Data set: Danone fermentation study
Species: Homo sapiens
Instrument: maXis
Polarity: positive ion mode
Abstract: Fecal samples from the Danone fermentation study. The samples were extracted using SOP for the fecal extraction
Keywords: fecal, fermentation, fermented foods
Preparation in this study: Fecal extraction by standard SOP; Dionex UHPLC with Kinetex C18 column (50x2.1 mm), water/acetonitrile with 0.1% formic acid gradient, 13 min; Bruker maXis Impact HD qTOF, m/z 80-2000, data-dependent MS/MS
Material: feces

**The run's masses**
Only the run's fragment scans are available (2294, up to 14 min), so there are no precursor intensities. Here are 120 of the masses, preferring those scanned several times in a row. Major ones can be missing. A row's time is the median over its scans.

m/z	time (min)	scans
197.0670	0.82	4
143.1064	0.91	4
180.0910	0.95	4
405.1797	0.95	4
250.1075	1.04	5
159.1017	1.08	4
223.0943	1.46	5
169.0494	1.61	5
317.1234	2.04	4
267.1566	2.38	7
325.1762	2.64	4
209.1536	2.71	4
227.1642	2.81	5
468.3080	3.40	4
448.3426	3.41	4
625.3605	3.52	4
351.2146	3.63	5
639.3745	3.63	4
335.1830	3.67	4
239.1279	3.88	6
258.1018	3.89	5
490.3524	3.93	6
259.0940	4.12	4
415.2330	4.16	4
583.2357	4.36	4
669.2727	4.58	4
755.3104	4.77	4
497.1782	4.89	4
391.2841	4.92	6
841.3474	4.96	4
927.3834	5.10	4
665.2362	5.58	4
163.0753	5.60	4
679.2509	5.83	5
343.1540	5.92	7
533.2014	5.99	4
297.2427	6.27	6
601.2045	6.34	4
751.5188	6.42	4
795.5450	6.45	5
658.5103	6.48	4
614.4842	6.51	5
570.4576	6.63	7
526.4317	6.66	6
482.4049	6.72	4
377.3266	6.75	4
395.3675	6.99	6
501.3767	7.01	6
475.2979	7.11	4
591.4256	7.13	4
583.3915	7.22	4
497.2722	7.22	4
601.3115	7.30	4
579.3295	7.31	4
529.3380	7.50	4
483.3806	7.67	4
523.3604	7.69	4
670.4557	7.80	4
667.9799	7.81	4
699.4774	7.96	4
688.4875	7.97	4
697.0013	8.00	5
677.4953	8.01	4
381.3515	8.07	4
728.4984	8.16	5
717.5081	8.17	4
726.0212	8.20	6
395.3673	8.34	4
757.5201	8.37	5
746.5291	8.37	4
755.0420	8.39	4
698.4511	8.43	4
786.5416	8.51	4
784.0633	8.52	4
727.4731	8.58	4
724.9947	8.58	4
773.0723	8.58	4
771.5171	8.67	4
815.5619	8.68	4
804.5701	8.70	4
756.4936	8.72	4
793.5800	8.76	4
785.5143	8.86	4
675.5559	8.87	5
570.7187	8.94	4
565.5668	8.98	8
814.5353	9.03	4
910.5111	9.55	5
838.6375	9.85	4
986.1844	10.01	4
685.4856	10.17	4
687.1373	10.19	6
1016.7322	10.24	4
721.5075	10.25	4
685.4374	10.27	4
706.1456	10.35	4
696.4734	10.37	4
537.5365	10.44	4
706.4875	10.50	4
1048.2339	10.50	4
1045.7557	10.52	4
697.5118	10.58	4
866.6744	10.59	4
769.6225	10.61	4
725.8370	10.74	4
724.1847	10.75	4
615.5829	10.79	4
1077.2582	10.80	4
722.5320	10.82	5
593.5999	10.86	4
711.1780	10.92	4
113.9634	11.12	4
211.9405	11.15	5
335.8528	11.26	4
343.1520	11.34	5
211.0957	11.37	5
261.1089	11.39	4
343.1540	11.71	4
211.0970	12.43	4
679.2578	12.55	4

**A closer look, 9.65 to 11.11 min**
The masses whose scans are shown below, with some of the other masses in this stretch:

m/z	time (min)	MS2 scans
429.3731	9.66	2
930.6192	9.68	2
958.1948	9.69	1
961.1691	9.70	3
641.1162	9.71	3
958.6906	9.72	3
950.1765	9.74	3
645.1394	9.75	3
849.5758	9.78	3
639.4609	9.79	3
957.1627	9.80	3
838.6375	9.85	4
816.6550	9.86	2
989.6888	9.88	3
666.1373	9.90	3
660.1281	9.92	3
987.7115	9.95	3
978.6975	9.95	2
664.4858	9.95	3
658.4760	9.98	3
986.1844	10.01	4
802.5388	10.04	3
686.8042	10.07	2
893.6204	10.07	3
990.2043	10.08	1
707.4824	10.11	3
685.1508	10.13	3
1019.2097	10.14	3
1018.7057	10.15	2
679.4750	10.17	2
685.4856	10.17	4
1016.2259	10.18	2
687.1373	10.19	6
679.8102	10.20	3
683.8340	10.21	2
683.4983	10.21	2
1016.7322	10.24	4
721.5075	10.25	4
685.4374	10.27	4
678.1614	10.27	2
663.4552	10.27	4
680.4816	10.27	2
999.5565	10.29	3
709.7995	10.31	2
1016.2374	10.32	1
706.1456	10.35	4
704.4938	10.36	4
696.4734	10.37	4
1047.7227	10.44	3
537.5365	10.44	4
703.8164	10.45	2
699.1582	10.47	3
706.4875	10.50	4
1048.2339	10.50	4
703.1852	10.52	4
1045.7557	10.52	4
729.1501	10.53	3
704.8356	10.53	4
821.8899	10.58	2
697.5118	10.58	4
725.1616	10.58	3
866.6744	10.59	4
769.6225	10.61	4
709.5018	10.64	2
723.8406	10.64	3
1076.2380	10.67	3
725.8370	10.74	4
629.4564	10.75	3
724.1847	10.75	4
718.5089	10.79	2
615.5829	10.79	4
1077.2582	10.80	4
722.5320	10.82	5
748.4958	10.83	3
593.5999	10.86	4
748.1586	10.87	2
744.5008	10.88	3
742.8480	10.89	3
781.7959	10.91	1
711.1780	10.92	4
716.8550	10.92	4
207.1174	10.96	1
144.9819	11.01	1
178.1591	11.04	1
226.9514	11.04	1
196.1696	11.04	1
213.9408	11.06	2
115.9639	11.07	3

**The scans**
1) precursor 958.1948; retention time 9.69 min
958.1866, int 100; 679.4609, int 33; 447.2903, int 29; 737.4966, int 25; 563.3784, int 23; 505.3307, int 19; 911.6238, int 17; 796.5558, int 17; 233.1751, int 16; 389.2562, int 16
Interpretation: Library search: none. No formula scored well.

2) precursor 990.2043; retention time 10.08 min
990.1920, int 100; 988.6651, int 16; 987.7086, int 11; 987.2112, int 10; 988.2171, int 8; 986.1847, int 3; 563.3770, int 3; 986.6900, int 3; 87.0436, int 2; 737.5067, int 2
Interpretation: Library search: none. No formula scored well.

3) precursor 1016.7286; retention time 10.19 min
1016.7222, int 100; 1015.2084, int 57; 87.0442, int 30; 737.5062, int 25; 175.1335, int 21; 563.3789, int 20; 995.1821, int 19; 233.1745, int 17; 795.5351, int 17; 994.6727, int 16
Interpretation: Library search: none. No formula scored well. Fragments with one fitting formula: 87.0442 C4H7O2+.

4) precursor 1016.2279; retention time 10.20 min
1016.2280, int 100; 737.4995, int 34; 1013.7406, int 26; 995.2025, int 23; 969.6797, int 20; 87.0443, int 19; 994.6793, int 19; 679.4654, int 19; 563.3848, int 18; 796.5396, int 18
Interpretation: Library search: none. No formula scored well. Fragments with one fitting formula: 87.0443 C4H7O2+.

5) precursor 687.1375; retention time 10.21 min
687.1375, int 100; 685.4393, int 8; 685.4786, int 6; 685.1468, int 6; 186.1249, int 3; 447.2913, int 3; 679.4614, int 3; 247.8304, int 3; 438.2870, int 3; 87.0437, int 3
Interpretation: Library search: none. No formula scored well. Fragments with one fitting formula: 87.0437 C4H7O2+.

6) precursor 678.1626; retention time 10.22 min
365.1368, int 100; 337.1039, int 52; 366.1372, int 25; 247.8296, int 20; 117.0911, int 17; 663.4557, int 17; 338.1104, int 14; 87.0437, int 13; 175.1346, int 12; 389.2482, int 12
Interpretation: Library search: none. No formula scored well. Fragments with one fitting formula: 117.0911 C6H13O2+, 87.0437 C4H7O2+.

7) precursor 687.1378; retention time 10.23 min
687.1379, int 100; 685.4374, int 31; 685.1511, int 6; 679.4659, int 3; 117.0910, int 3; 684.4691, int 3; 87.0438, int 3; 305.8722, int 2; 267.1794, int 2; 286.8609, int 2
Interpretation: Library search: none. No formula scored well. Fragments with one fitting formula: 117.0910 C6H13O2+, 87.0438 C4H7O2+.

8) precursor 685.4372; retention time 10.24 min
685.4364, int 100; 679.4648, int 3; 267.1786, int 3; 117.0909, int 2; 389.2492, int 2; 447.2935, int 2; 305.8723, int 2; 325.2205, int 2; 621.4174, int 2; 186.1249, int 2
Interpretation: Ion formula probably C42H63NaO4P+. This ion alone may not settle the call.

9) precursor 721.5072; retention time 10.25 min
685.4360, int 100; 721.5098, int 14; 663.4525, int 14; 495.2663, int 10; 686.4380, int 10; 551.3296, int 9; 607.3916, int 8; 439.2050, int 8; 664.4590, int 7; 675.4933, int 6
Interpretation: Ion formula probably C44H70N2O4P+. This ion alone may not settle the call. Some main peaks are unassigned, so the spectrum may be mixed.

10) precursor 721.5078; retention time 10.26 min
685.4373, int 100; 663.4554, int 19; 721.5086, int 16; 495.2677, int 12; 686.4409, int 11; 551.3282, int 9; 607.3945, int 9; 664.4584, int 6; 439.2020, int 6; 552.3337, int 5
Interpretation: Ion formula probably C44H70N2O4P+. This ion alone may not settle the call. Some main peaks are unassigned, so the spectrum may be mixed.

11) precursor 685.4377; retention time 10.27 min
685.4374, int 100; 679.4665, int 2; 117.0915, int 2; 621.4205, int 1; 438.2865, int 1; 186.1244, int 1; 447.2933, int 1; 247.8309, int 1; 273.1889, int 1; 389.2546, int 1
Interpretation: Ion formula probably C42H63NaO4P+. This ion alone may not settle the call.

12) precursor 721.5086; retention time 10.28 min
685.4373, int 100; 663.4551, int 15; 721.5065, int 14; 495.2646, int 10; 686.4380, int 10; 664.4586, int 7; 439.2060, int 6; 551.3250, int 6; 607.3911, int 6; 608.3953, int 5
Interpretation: Ion formula probably C44H70N2O4P+. This ion alone may not settle the call. Some main peaks are unassigned, so the spectrum may be mixed.

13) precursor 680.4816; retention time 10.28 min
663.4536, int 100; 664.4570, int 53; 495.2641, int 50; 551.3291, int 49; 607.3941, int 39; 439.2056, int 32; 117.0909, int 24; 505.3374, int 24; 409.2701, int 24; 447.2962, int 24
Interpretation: [M+NH4]+ of C42H63O4P, probably Tris(2,4-di-tert-butylphenyl)phosphate, CC(C)(C)c1ccc(OP(=O)(Oc2ccc(C(C)(C)C)cc2C(C)(C)C)Oc2ccc(C(C)(C)C)cc2C(C)(C)C)c(C(C)(C)C)c1.

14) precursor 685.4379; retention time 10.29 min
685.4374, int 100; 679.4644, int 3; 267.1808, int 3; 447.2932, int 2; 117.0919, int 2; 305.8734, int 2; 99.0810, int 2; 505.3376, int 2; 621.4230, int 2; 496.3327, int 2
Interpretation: Elutes with scan 13, and the two masses fit one molecule, C42H63O4P, as [M+NH4]+ there and [M+Na]+ here. The ion is then C42H63NaO4P+.

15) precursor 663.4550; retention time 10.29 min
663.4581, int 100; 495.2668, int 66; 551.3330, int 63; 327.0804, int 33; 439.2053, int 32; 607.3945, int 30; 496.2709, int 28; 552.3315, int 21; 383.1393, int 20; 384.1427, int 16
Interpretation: Elutes with scan 13, and the two masses fit one molecule, C42H63O4P, as [M+NH4]+ there and [M+H]+ here. [M+H]+ of C42H63O4P, probably Tris(2,4-di-tert-butylphenyl)phosphate, CC(C)(C)c1ccc(OP(=O)(Oc2ccc(C(C)(C)C)cc2C(C)(C)C)Oc2ccc(C(C)(C)C)cc2C(C)(C)C)c(C(C)(C)C)c1.

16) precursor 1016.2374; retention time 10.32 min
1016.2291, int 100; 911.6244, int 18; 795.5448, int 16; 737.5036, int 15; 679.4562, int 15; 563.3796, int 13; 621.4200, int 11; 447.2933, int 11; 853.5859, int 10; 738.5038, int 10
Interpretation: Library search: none. No formula scored well.

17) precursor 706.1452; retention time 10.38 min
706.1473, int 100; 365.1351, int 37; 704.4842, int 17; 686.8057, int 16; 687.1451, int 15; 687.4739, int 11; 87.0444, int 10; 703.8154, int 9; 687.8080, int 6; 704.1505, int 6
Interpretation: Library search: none. No formula scored well. Fragments with one fitting formula: 87.0444 C4H7O2+.

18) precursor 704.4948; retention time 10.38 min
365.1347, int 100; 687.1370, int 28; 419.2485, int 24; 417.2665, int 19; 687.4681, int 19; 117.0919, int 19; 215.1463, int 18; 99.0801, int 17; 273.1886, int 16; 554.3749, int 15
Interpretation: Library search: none. No formula scored well. Precursor loses NH3 to 687.4681. Fragments with one fitting formula: 99.0801 C6H11O+.

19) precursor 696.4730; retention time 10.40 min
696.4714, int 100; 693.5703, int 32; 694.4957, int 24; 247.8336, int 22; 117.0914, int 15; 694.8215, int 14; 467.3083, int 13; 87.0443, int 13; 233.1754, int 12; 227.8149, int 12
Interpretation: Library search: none. No formula scored well. Fragments with one fitting formula: 117.0914 C6H13O2+, 87.0443 C4H7O2+.

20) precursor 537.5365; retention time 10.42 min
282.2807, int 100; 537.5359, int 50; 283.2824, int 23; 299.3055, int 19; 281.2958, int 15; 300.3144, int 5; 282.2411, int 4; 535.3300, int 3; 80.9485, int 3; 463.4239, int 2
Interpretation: The ion is C34H69N2O2+. This scan alone may not settle the call.

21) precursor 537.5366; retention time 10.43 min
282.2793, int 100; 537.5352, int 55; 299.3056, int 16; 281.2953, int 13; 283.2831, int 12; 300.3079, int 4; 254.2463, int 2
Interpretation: [M+H]+ of C34H68N2O2; a weak lead is N-[2-(hexadecanoylamino)ethyl]hexadecanamide, CCCCCCCCCCCCCCCC(=O)NCCNC(=O)CCCCCCCCCCCCCCC or something close to it. This scan alone may not settle the call.
Peak assignments:
  281.2953 C18H37N2+
  282.2793 C18H36NO+
  299.3056 C18H39N2O+
  537.5352 C34H69N2O2+ precursor

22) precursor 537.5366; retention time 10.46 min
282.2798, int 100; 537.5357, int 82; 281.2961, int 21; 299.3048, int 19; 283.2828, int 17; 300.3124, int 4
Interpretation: [M+H]+ of C34H68N2O2; a weak lead is N-[2-(hexadecanoylamino)ethyl]hexadecanamide, CCCCCCCCCCCCCCCC(=O)NCCNC(=O)CCCCCCCCCCCCCCC or something close to it. Likely class: Fatty Acyls.
Peak assignments:
  281.2961 C18H37N2+
  282.2798 C18H36NO+
  537.5357 C34H69N2O2+ precursor

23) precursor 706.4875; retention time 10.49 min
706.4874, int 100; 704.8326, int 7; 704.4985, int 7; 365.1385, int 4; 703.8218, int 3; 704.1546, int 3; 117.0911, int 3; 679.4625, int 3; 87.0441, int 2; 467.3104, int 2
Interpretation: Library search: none. No formula scored well. Fragments with one fitting formula: 117.0911 C6H13O2+, 87.0441 C4H7O2+.

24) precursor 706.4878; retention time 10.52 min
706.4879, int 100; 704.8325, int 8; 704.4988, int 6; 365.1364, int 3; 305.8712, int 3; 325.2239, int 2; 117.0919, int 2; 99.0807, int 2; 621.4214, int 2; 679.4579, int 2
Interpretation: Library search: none. No formula scored well. Fragments with one fitting formula: 99.0807 C6H11O+.

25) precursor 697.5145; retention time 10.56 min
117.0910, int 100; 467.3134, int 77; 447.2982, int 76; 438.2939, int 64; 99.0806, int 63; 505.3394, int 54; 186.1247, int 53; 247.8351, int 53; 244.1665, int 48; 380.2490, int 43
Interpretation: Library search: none. No formula scored well. Fragments with one fitting formula: 117.0910 C6H13O2+, 99.0806 C6H11O+.

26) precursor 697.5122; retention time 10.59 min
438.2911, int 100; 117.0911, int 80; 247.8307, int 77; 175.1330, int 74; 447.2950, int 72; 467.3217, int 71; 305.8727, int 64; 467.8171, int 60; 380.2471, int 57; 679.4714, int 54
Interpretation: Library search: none. No formula scored well. Fragments with one fitting formula: 117.0911 C6H13O2+.

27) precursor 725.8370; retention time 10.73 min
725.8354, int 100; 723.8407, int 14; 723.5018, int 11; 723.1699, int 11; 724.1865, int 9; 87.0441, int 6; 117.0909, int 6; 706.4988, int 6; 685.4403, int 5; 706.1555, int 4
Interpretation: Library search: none. No formula scored well. Fragments with one fitting formula: 117.0909 C6H13O2+, 87.0441 C4H7O2+.

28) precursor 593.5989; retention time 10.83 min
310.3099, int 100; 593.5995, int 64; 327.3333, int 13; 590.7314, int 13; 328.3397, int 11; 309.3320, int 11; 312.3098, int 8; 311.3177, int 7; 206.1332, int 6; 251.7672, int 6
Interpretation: Ion formula probably C38H77N2O2+. Likely class: Fatty Acyls.
Peak assignments:
  310.3099 C20H40NO+
  593.5995 C38H77N2O2+ precursor
Possible structures for C38H76N2O2 [M+H]+ (probability):
  CCCCCCCCCCCCCCCCCC(=O)NCCNC(=O)CCCCCCCCCCCCCCCCC: 48%
  other: 52%

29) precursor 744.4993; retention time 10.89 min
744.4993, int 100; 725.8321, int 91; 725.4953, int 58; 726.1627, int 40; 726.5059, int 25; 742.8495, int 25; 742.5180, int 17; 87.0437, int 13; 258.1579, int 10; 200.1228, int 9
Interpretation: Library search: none. No formula scored well. Fragments with one fitting formula: 87.0437 C4H7O2+.

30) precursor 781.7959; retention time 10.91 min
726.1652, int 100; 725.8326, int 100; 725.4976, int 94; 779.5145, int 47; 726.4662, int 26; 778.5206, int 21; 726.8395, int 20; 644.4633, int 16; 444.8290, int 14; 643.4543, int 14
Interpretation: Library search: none. No formula scored well.

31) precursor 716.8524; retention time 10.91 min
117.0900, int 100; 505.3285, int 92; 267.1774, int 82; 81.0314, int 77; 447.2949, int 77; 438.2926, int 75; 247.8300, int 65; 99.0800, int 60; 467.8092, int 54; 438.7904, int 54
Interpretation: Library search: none. No formula scored well.

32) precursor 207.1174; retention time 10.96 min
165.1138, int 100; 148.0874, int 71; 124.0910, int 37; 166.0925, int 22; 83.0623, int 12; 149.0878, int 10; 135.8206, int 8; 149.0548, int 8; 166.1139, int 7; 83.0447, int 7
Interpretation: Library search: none. No formula scored well.

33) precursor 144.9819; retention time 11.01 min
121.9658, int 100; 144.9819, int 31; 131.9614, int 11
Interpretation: Likely inorganic or metal-containing ion.

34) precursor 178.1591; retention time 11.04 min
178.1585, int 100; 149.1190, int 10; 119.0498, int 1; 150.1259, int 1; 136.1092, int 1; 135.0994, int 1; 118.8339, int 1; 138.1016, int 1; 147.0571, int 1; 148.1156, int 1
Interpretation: The ion is C12H20N+. This scan alone may not settle the call.

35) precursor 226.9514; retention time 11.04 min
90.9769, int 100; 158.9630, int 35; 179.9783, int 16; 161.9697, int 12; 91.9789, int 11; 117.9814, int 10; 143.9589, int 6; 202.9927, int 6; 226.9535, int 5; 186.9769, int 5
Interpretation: Likely salt cluster ion.

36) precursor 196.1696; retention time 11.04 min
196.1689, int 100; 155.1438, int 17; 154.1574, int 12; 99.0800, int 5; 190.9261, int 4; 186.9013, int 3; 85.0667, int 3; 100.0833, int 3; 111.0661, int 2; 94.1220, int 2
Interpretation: Ion formula probably C12H22NO+. This scan alone may not settle the call.

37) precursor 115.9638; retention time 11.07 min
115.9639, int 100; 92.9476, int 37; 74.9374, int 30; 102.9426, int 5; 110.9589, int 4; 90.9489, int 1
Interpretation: Likely inorganic or metal-containing ion.

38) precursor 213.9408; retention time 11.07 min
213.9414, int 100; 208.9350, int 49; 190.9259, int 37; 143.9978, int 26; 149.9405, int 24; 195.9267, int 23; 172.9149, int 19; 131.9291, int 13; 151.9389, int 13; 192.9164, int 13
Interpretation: Likely inorganic or metal-containing ion.

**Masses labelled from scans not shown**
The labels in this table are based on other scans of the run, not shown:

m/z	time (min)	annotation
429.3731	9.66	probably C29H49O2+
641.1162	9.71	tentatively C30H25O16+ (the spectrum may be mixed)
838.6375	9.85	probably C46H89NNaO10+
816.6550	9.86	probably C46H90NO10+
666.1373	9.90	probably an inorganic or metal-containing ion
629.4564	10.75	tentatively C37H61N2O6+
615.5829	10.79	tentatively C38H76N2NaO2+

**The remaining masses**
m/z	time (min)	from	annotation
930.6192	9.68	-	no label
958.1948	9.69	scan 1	no label
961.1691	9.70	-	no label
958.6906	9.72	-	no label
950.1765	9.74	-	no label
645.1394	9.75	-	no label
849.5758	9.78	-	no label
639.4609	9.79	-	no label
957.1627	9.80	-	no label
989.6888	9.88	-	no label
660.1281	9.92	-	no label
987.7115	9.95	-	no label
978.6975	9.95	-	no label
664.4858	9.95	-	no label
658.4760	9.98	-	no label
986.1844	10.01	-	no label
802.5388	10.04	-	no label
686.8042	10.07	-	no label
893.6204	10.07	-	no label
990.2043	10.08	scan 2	no label
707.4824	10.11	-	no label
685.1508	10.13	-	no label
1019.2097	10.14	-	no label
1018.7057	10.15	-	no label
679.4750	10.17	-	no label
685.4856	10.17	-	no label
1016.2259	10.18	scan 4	no label
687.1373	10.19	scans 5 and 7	no label
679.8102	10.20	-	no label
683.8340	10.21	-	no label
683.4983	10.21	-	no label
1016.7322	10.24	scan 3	no label
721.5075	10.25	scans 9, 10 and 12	tentatively C44H70N2O4P+ (the spectrum may be mixed)
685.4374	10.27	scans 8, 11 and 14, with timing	probably [M+Na]+ of the molecule that gives 663.4552 (likely Tris(2,4-di-tert-butylphenyl)phosphate), usually a lab contaminant
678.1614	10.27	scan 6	no label
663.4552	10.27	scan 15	likely Tris(2,4-di-tert-butylphenyl)phosphate, C42H63O4P [M+H]+, usually a lab contaminant
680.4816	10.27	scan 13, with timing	probably [M+NH4]+ of the molecule that gives 663.4552 (likely Tris(2,4-di-tert-butylphenyl)phosphate), usually a lab contaminant
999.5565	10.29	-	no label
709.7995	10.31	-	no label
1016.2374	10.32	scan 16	no label
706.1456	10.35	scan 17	no label
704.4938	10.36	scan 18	no label
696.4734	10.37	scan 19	no label
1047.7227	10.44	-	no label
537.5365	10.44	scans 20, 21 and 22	tentatively N-[2-(hexadecanoylamino)ethyl]hexadecanamide or an isomer, C34H68N2O2 [M+H]+, usually a lab contaminant
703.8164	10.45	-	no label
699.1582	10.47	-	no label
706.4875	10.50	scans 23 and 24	no label
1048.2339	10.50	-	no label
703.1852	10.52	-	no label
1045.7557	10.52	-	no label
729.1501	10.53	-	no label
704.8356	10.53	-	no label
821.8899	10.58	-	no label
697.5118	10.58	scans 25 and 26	no label
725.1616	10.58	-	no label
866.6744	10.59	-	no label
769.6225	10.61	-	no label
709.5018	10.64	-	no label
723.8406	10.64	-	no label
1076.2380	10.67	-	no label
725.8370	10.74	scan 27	no label
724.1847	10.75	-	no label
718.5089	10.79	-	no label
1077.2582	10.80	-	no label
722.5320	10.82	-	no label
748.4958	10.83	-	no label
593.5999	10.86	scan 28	tentatively C38H77N2O2+
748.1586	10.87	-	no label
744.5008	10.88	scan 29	no label
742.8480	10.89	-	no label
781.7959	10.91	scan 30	no label
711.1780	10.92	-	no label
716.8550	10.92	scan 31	no label
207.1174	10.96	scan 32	no label
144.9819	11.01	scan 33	probably an inorganic or metal-containing ion
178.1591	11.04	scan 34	probably C12H20N+
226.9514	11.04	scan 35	probably a salt cluster ion
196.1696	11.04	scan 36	tentatively C12H22NO+
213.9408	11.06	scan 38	probably an inorganic or metal-containing ion
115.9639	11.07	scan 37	probably an inorganic or metal-containing ion

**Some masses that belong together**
- At 10.27 min, 3 masses probably come from one molecule, likely Tris(2,4-di-tert-butylphenyl)phosphate (C42H63O4P), usually a lab contaminant: 663.4552 [M+H]+, 685.4374 [M+Na]+ and 680.4816 [M+NH4]+.